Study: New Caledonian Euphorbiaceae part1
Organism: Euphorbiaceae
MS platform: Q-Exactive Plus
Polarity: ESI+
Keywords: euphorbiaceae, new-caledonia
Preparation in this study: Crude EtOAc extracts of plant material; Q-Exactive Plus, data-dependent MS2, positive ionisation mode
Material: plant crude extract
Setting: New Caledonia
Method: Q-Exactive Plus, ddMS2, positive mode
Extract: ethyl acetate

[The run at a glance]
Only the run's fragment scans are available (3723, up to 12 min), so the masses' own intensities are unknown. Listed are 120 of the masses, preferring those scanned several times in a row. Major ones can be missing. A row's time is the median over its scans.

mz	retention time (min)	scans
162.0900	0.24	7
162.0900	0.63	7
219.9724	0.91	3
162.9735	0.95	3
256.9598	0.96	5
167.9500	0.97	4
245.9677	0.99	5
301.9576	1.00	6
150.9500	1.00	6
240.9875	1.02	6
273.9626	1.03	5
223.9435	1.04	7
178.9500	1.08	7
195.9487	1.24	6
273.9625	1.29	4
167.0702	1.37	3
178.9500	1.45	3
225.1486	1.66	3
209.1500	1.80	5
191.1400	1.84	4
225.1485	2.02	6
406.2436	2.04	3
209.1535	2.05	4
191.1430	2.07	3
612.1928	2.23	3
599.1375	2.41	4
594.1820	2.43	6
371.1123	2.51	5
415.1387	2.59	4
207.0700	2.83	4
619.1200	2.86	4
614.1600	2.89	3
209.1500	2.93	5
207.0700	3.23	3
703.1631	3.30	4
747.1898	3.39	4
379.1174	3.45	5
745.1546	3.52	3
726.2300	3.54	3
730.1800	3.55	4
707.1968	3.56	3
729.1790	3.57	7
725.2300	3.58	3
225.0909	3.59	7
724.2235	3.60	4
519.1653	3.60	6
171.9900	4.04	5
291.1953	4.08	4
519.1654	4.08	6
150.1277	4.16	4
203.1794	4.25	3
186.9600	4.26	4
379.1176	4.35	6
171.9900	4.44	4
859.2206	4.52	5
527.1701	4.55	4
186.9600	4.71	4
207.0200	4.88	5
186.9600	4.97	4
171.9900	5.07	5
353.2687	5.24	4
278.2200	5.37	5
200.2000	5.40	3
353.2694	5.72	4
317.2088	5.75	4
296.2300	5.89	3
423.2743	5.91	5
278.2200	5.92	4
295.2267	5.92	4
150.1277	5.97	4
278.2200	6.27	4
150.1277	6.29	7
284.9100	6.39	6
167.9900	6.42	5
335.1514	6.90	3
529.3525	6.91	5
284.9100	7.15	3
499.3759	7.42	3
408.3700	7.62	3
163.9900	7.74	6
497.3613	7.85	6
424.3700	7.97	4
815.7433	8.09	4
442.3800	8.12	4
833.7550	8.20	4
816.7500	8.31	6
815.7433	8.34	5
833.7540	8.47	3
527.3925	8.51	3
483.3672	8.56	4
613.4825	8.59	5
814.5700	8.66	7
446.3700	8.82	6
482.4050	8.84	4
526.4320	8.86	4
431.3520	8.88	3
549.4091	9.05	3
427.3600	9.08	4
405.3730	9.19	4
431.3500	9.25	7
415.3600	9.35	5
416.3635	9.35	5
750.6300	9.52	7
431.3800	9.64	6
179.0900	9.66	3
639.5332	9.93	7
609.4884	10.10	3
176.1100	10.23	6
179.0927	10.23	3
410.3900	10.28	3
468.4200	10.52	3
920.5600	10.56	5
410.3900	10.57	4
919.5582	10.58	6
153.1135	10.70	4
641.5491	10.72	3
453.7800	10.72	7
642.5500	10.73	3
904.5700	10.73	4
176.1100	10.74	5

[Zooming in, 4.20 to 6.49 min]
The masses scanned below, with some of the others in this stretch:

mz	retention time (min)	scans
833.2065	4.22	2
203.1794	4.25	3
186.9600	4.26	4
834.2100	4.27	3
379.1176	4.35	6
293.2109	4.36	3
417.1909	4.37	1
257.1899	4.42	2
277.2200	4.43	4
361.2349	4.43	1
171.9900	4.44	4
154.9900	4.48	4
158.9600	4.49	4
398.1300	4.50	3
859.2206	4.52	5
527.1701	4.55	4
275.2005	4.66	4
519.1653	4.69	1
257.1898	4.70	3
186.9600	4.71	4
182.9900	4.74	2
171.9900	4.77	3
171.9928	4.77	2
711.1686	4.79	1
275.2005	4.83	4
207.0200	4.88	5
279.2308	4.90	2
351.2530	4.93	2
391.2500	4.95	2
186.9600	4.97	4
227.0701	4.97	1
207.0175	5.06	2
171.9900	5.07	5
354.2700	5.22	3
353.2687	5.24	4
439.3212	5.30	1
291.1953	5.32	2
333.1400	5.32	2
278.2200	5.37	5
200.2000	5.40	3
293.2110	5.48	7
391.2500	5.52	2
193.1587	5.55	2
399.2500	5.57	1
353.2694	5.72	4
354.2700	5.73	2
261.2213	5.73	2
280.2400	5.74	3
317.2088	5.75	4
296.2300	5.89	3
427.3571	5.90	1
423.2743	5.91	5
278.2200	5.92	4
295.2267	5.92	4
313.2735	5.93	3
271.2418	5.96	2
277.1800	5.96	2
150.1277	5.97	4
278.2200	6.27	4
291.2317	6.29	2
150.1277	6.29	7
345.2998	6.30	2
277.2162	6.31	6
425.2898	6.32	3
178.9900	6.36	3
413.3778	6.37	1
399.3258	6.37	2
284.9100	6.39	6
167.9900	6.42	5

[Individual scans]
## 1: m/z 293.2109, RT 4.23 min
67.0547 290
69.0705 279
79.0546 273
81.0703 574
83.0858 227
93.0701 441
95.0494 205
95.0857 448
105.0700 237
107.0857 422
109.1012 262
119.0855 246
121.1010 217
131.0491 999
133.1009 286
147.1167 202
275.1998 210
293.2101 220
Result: The ion is best explained as C18H29O3+.
Assigned peaks: 67.0547 C5H7+; 69.0705 C5H9+; 79.0546 C6H7+; 81.0703 C6H9+; 83.0858 C6H11+; 93.0701 C7H9+; 95.0494 C6H7O+; 95.0857 C7H11+; 105.0700 C8H9+; 107.0857 C8H11+; 109.1012 C8H13+; 119.0855 C9H11+; 121.1010 C9H13+; 131.0491 C9H7O+; 133.1009 C10H13+; 147.1167 C11H15+; 293.2101 precursor

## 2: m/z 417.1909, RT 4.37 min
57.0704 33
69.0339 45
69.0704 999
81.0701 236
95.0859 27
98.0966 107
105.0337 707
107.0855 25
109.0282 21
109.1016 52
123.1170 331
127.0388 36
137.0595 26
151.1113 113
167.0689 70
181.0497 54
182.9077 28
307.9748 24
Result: Fragments with one fitting formula: 123.1170 C9H15+, 109.1016 C8H13+, 98.0966 C6H12N+, 81.0701 C6H9+, 69.0704 C5H9+.

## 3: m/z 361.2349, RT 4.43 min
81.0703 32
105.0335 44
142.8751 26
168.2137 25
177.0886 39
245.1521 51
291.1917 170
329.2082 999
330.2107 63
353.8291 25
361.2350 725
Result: Not annotated.

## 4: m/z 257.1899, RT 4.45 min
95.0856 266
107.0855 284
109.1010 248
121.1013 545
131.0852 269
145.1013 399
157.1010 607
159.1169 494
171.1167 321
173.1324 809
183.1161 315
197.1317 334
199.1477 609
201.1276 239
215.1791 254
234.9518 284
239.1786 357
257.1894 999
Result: Fragments with one fitting formula: 173.1324 C13H17+, 171.1167 C13H15+, 159.1169 C12H15+, 157.1010 C12H13+, 145.1013 C11H13+, 131.0852 C10H11+, 121.1013 C9H13+, 109.1010 C8H13+, 107.0855 C8H11+, 95.0856 C7H11+.

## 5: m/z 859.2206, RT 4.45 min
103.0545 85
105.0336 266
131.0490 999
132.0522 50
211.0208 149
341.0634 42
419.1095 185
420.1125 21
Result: Fragments with one fitting formula: 131.0490 C9H7O+, 103.0545 C8H7+.

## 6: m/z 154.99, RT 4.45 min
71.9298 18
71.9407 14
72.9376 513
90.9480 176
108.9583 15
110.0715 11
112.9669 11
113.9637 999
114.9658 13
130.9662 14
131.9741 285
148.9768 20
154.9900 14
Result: Likely inorganic or metal-containing ion. Estimated probability 0.80.

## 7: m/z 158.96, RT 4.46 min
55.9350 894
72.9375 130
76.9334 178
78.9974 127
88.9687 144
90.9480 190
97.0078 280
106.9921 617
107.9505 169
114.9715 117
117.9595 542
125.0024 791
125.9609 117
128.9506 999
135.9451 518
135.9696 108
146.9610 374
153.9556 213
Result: Likely inorganic or metal-containing ion. Estimated probability 0.80.

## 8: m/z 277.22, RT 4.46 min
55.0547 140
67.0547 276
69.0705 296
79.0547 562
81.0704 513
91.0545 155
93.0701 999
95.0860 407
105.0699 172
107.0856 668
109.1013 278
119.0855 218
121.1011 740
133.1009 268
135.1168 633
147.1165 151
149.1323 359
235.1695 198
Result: Fragments with one fitting formula: 69.0705 C5H9+, 67.0547 C5H7+, 55.0547 C4H7+.

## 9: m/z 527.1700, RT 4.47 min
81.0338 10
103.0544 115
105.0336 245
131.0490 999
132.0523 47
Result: Fragments with one fitting formula: 103.0544 C8H7+.

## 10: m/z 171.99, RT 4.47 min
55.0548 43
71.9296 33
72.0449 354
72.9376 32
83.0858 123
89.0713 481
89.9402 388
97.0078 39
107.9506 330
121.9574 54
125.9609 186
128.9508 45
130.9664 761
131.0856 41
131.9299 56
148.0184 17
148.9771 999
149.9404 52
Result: Likely inorganic or metal-containing ion. Estimated probability 0.80.

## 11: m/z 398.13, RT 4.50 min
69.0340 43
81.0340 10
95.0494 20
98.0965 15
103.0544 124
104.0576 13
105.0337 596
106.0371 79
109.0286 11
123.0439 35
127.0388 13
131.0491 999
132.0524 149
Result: Best ion formula, uncertain: C22H21O7+. The selected precursor is its M+1 isotope peak. Estimated probability 0.57.

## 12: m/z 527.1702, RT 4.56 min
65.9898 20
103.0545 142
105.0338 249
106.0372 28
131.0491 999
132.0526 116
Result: Fragments with one fitting formula: 103.0545 C8H7+.

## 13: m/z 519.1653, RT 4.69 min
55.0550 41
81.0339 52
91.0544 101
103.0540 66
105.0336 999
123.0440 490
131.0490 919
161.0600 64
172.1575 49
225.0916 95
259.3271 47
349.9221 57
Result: Fragments with one fitting formula: 131.0490 C9H7O+, 123.0440 C7H7O2+, 103.0540 C8H7+, 91.0544 C7H7+, 81.0339 C5H5O+.

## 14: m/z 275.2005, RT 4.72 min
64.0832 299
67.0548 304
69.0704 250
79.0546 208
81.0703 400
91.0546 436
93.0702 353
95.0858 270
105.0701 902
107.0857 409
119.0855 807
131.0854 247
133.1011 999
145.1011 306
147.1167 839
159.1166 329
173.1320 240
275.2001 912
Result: Lipid FA 18:4;O (C18H28O3, [M+H-H2O]+), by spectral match.
Assigned peaks: 67.0548 C5H7+; 69.0704 C5H9+; 79.0546 C6H7+; 81.0703 C6H9+; 91.0546 C7H7+; 93.0702 C7H9+; 95.0858 C7H11+; 105.0701 C8H9+; 107.0857 C8H11+; 119.0855 C9H11+; 131.0854 C10H11+; 133.1011 C10H13+; 145.1011 C11H13+; 147.1167 C11H15+; 159.1166 C12H15+; 173.1320 C13H17+; 275.2001 precursor

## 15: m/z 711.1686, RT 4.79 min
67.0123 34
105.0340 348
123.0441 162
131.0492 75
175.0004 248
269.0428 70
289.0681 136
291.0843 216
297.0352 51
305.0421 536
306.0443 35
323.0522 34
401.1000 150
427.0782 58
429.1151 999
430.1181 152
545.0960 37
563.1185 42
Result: Fragments with one fitting formula: 123.0441 C7H7O2+.

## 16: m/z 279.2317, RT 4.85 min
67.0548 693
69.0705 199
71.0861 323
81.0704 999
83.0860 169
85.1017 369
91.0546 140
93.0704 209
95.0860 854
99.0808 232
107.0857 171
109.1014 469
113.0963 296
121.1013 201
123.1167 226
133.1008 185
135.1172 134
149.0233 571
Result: Lipid FA 18:2;O (C18H32O3, [M+H-H2O]+), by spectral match.
Assigned peaks: 67.0548 C5H7+; 69.0705 C5H9+; 71.0861 C5H11+; 81.0704 C6H9+; 83.0860 C6H11+; 85.1017 C6H13+; 91.0546 C7H7+; 93.0704 C7H9+; 95.0860 C7H11+; 99.0808 C6H11O+; 107.0857 C8H11+; 109.1014 C8H13+; 113.0963 C7H13O+; 121.1013 C9H13+; 123.1167 C9H15+; 133.1008 C10H13+; 135.1172 C10H15+

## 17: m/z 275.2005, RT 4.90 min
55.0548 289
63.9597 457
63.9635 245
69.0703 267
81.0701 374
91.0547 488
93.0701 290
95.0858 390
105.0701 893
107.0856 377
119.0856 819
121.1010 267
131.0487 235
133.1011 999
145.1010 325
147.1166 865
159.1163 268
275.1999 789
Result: [M+H-H2O]+ of FA 18:4;O, C18H28O3; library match, given at the level the spectrum supports.
Assigned peaks: 55.0548 C4H7+; 69.0703 C5H9+; 81.0701 C6H9+; 91.0547 C7H7+; 93.0701 C7H9+; 95.0858 C7H11+; 105.0701 C8H9+; 107.0856 C8H11+; 119.0856 C9H11+; 121.1010 C9H13+; 133.1011 C10H13+; 145.1010 C11H13+; 147.1166 C11H15+; 159.1163 C12H15+; 275.1999 precursor

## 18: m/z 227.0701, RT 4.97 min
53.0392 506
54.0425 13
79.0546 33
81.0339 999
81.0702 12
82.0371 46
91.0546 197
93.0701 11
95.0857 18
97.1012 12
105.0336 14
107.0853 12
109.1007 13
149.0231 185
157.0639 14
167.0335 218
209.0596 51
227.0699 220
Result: Fragments with one fitting formula: 149.0231 C8H5O3+, 91.0546 C7H7+, 81.0339 C5H5O+.

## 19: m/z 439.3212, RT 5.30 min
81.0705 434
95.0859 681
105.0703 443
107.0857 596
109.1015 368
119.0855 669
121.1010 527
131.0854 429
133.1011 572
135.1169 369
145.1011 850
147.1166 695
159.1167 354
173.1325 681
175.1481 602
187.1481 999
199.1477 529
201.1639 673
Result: Fragments with one fitting formula: 173.1325 C13H17+, 159.1167 C12H15+, 147.1166 C11H15+, 145.1011 C11H13+, 135.1169 C10H15+, 133.1011 C10H13+, 131.0854 C10H11+, 121.1010 C9H13+, 119.0855 C9H11+, 109.1015 C8H13+, 107.0857 C8H11+, 105.0703 C8H9+, 95.0859 C7H11+.

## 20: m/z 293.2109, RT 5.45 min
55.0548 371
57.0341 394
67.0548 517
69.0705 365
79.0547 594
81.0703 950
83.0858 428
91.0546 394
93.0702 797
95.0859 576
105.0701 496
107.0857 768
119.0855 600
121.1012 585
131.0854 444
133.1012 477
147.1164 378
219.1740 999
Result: Formula only (level 4): ion C18H29O3+; adduct uncertain.
Assigned peaks: 55.0548 C4H7+; 57.0341 C3H5O+; 67.0548 C5H7+; 69.0705 C5H9+; 79.0547 C6H7+; 81.0703 C6H9+; 83.0858 C6H11+; 91.0546 C7H7+; 93.0702 C7H9+; 95.0859 C7H11+; 105.0701 C8H9+; 107.0857 C8H11+; 119.0855 C9H11+; 121.1012 C9H13+; 131.0854 C10H11+; 133.1012 C10H13+; 147.1164 C11H15+; 219.1740 C15H23O+

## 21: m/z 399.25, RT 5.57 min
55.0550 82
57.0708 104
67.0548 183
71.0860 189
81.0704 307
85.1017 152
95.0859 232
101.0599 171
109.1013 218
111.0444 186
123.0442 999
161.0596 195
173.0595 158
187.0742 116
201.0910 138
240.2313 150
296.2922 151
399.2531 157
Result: Fragments with one fitting formula: 123.0442 C7H7O2+, 111.0444 C6H7O2+, 109.1013 C8H13+, 101.0599 C5H9O2+, 95.0859 C7H11+, 85.1017 C6H13+, 81.0704 C6H9+, 71.0860 C5H11+, 67.0548 C5H7+.

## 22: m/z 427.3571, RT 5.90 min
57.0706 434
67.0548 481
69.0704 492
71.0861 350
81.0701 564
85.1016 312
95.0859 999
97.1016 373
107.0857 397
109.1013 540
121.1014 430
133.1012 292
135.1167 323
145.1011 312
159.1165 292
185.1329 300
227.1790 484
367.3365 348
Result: Fragments with one fitting formula: 145.1011 C11H13+, 135.1167 C10H15+, 133.1012 C10H13+, 121.1014 C9H13+, 109.1013 C8H13+, 107.0857 C8H11+, 97.1016 C7H13+, 95.0859 C7H11+, 85.1016 C6H13+, 81.0701 C6H9+, 71.0861 C5H11+, 69.0704 C5H9+, 67.0548 C5H7+.

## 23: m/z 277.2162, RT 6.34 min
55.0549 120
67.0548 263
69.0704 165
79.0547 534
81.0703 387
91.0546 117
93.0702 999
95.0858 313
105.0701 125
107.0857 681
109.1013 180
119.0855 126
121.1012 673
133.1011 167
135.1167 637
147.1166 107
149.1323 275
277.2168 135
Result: Lipid FA 18:3;O (C18H30O3, [M+H-H2O]+), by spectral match.
Assigned peaks: 55.0549 C4H7+; 67.0548 C5H7+; 69.0704 C5H9+; 79.0547 C6H7+; 81.0703 C6H9+; 91.0546 C7H7+; 93.0702 C7H9+; 95.0858 C7H11+; 105.0701 C8H9+; 107.0857 C8H11+; 109.1013 C8H13+; 119.0855 C9H11+; 121.1012 C9H13+; 133.1011 C10H13+; 135.1167 C10H15+; 147.1166 C11H15+; 149.1323 C11H17+; 277.2168 precursor

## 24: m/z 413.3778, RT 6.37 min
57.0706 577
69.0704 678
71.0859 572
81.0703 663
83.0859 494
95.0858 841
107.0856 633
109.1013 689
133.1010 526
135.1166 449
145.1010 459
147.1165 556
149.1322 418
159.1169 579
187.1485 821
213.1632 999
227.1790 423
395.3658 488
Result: Fragments with one fitting formula: 159.1169 C12H15+, 149.1322 C11H17+, 147.1165 C11H15+, 145.1010 C11H13+, 135.1166 C10H15+, 133.1010 C10H13+, 109.1013 C8H13+, 107.0856 C8H11+, 95.0858 C7H11+, 83.0859 C6H11+, 81.0703 C6H9+, 71.0859 C5H11+, 69.0704 C5H9+.

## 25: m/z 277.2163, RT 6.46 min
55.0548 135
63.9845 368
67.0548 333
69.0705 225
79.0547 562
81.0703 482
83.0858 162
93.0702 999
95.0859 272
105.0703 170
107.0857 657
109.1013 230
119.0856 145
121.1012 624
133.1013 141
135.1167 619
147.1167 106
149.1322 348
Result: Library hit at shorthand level: FA 18:3;O | C18H30O3 | [M+H-H2O]+.
Assigned peaks: 55.0548 C4H7+; 67.0548 C5H7+; 69.0705 C5H9+; 79.0547 C6H7+; 81.0703 C6H9+; 83.0858 C6H11+; 93.0702 C7H9+; 95.0859 C7H11+; 105.0703 C8H9+; 107.0857 C8H11+; 109.1013 C8H13+; 119.0856 C9H11+; 121.1012 C9H13+; 133.1013 C10H13+; 135.1167 C10H15+; 147.1167 C11H15+; 149.1322 C11H17+

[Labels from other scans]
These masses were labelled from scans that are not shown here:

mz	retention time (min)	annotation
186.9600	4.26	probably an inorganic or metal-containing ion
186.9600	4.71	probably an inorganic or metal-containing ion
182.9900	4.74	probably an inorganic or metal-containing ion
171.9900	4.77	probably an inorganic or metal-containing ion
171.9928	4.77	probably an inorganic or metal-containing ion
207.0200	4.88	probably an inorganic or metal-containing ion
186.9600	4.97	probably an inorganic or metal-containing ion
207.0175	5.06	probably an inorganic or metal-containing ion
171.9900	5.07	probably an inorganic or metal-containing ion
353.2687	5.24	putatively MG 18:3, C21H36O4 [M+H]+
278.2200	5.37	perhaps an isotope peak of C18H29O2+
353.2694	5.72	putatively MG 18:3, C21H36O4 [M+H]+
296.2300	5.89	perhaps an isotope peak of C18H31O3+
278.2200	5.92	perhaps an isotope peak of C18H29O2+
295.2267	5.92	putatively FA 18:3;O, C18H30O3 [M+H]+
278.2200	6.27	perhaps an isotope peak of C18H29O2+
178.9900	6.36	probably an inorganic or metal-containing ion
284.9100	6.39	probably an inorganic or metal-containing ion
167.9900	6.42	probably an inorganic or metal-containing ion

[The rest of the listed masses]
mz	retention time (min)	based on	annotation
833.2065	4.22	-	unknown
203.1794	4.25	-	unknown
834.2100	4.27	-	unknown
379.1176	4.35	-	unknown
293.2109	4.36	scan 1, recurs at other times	C18H29O3+ (perhaps background, or a peak's tail)
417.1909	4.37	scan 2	unknown
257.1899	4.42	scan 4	unknown
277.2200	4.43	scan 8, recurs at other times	unknown (perhaps background, or a peak's tail)
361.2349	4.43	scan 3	unknown
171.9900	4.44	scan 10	probably an inorganic or metal-containing ion
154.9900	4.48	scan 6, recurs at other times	probably an inorganic or metal-containing ion (perhaps background, or a peak's tail)
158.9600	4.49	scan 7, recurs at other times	probably an inorganic or metal-containing ion (perhaps background, or a peak's tail)
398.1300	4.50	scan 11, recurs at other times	perhaps an isotope peak of C22H21O7+ (perhaps background, or a peak's tail)
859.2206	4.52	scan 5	unknown
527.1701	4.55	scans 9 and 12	unknown
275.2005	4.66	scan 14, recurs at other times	putatively FA 18:4;O, C18H28O3 [M+H-H2O]+ (perhaps background, or a peak's tail)
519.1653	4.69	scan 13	unknown
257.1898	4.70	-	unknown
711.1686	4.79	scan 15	unknown
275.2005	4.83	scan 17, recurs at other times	putatively FA 18:4;O, C18H28O3 [M+H-H2O]+ (perhaps background, or a peak's tail)
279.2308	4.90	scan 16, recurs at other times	putatively FA 18:2;O, C18H32O3 [M+H-H2O]+ (perhaps background, or a peak's tail)
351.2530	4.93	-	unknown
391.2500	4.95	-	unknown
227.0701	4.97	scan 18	unknown
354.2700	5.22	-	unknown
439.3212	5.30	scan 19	unknown
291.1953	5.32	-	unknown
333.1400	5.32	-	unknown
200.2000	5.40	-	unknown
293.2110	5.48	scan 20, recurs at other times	C18H29O3+ (perhaps background, or a peak's tail)
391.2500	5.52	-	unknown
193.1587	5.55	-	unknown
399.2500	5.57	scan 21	unknown
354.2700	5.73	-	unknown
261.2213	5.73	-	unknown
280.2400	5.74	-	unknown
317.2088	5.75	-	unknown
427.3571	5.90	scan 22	unknown
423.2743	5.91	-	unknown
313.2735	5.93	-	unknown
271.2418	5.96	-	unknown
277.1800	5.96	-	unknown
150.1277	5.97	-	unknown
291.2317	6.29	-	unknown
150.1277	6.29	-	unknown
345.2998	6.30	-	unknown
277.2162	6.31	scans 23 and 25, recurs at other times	putatively FA 18:3;O, C18H30O3 [M+H-H2O]+ (perhaps background, or a peak's tail)
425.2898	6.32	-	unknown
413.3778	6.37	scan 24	unknown
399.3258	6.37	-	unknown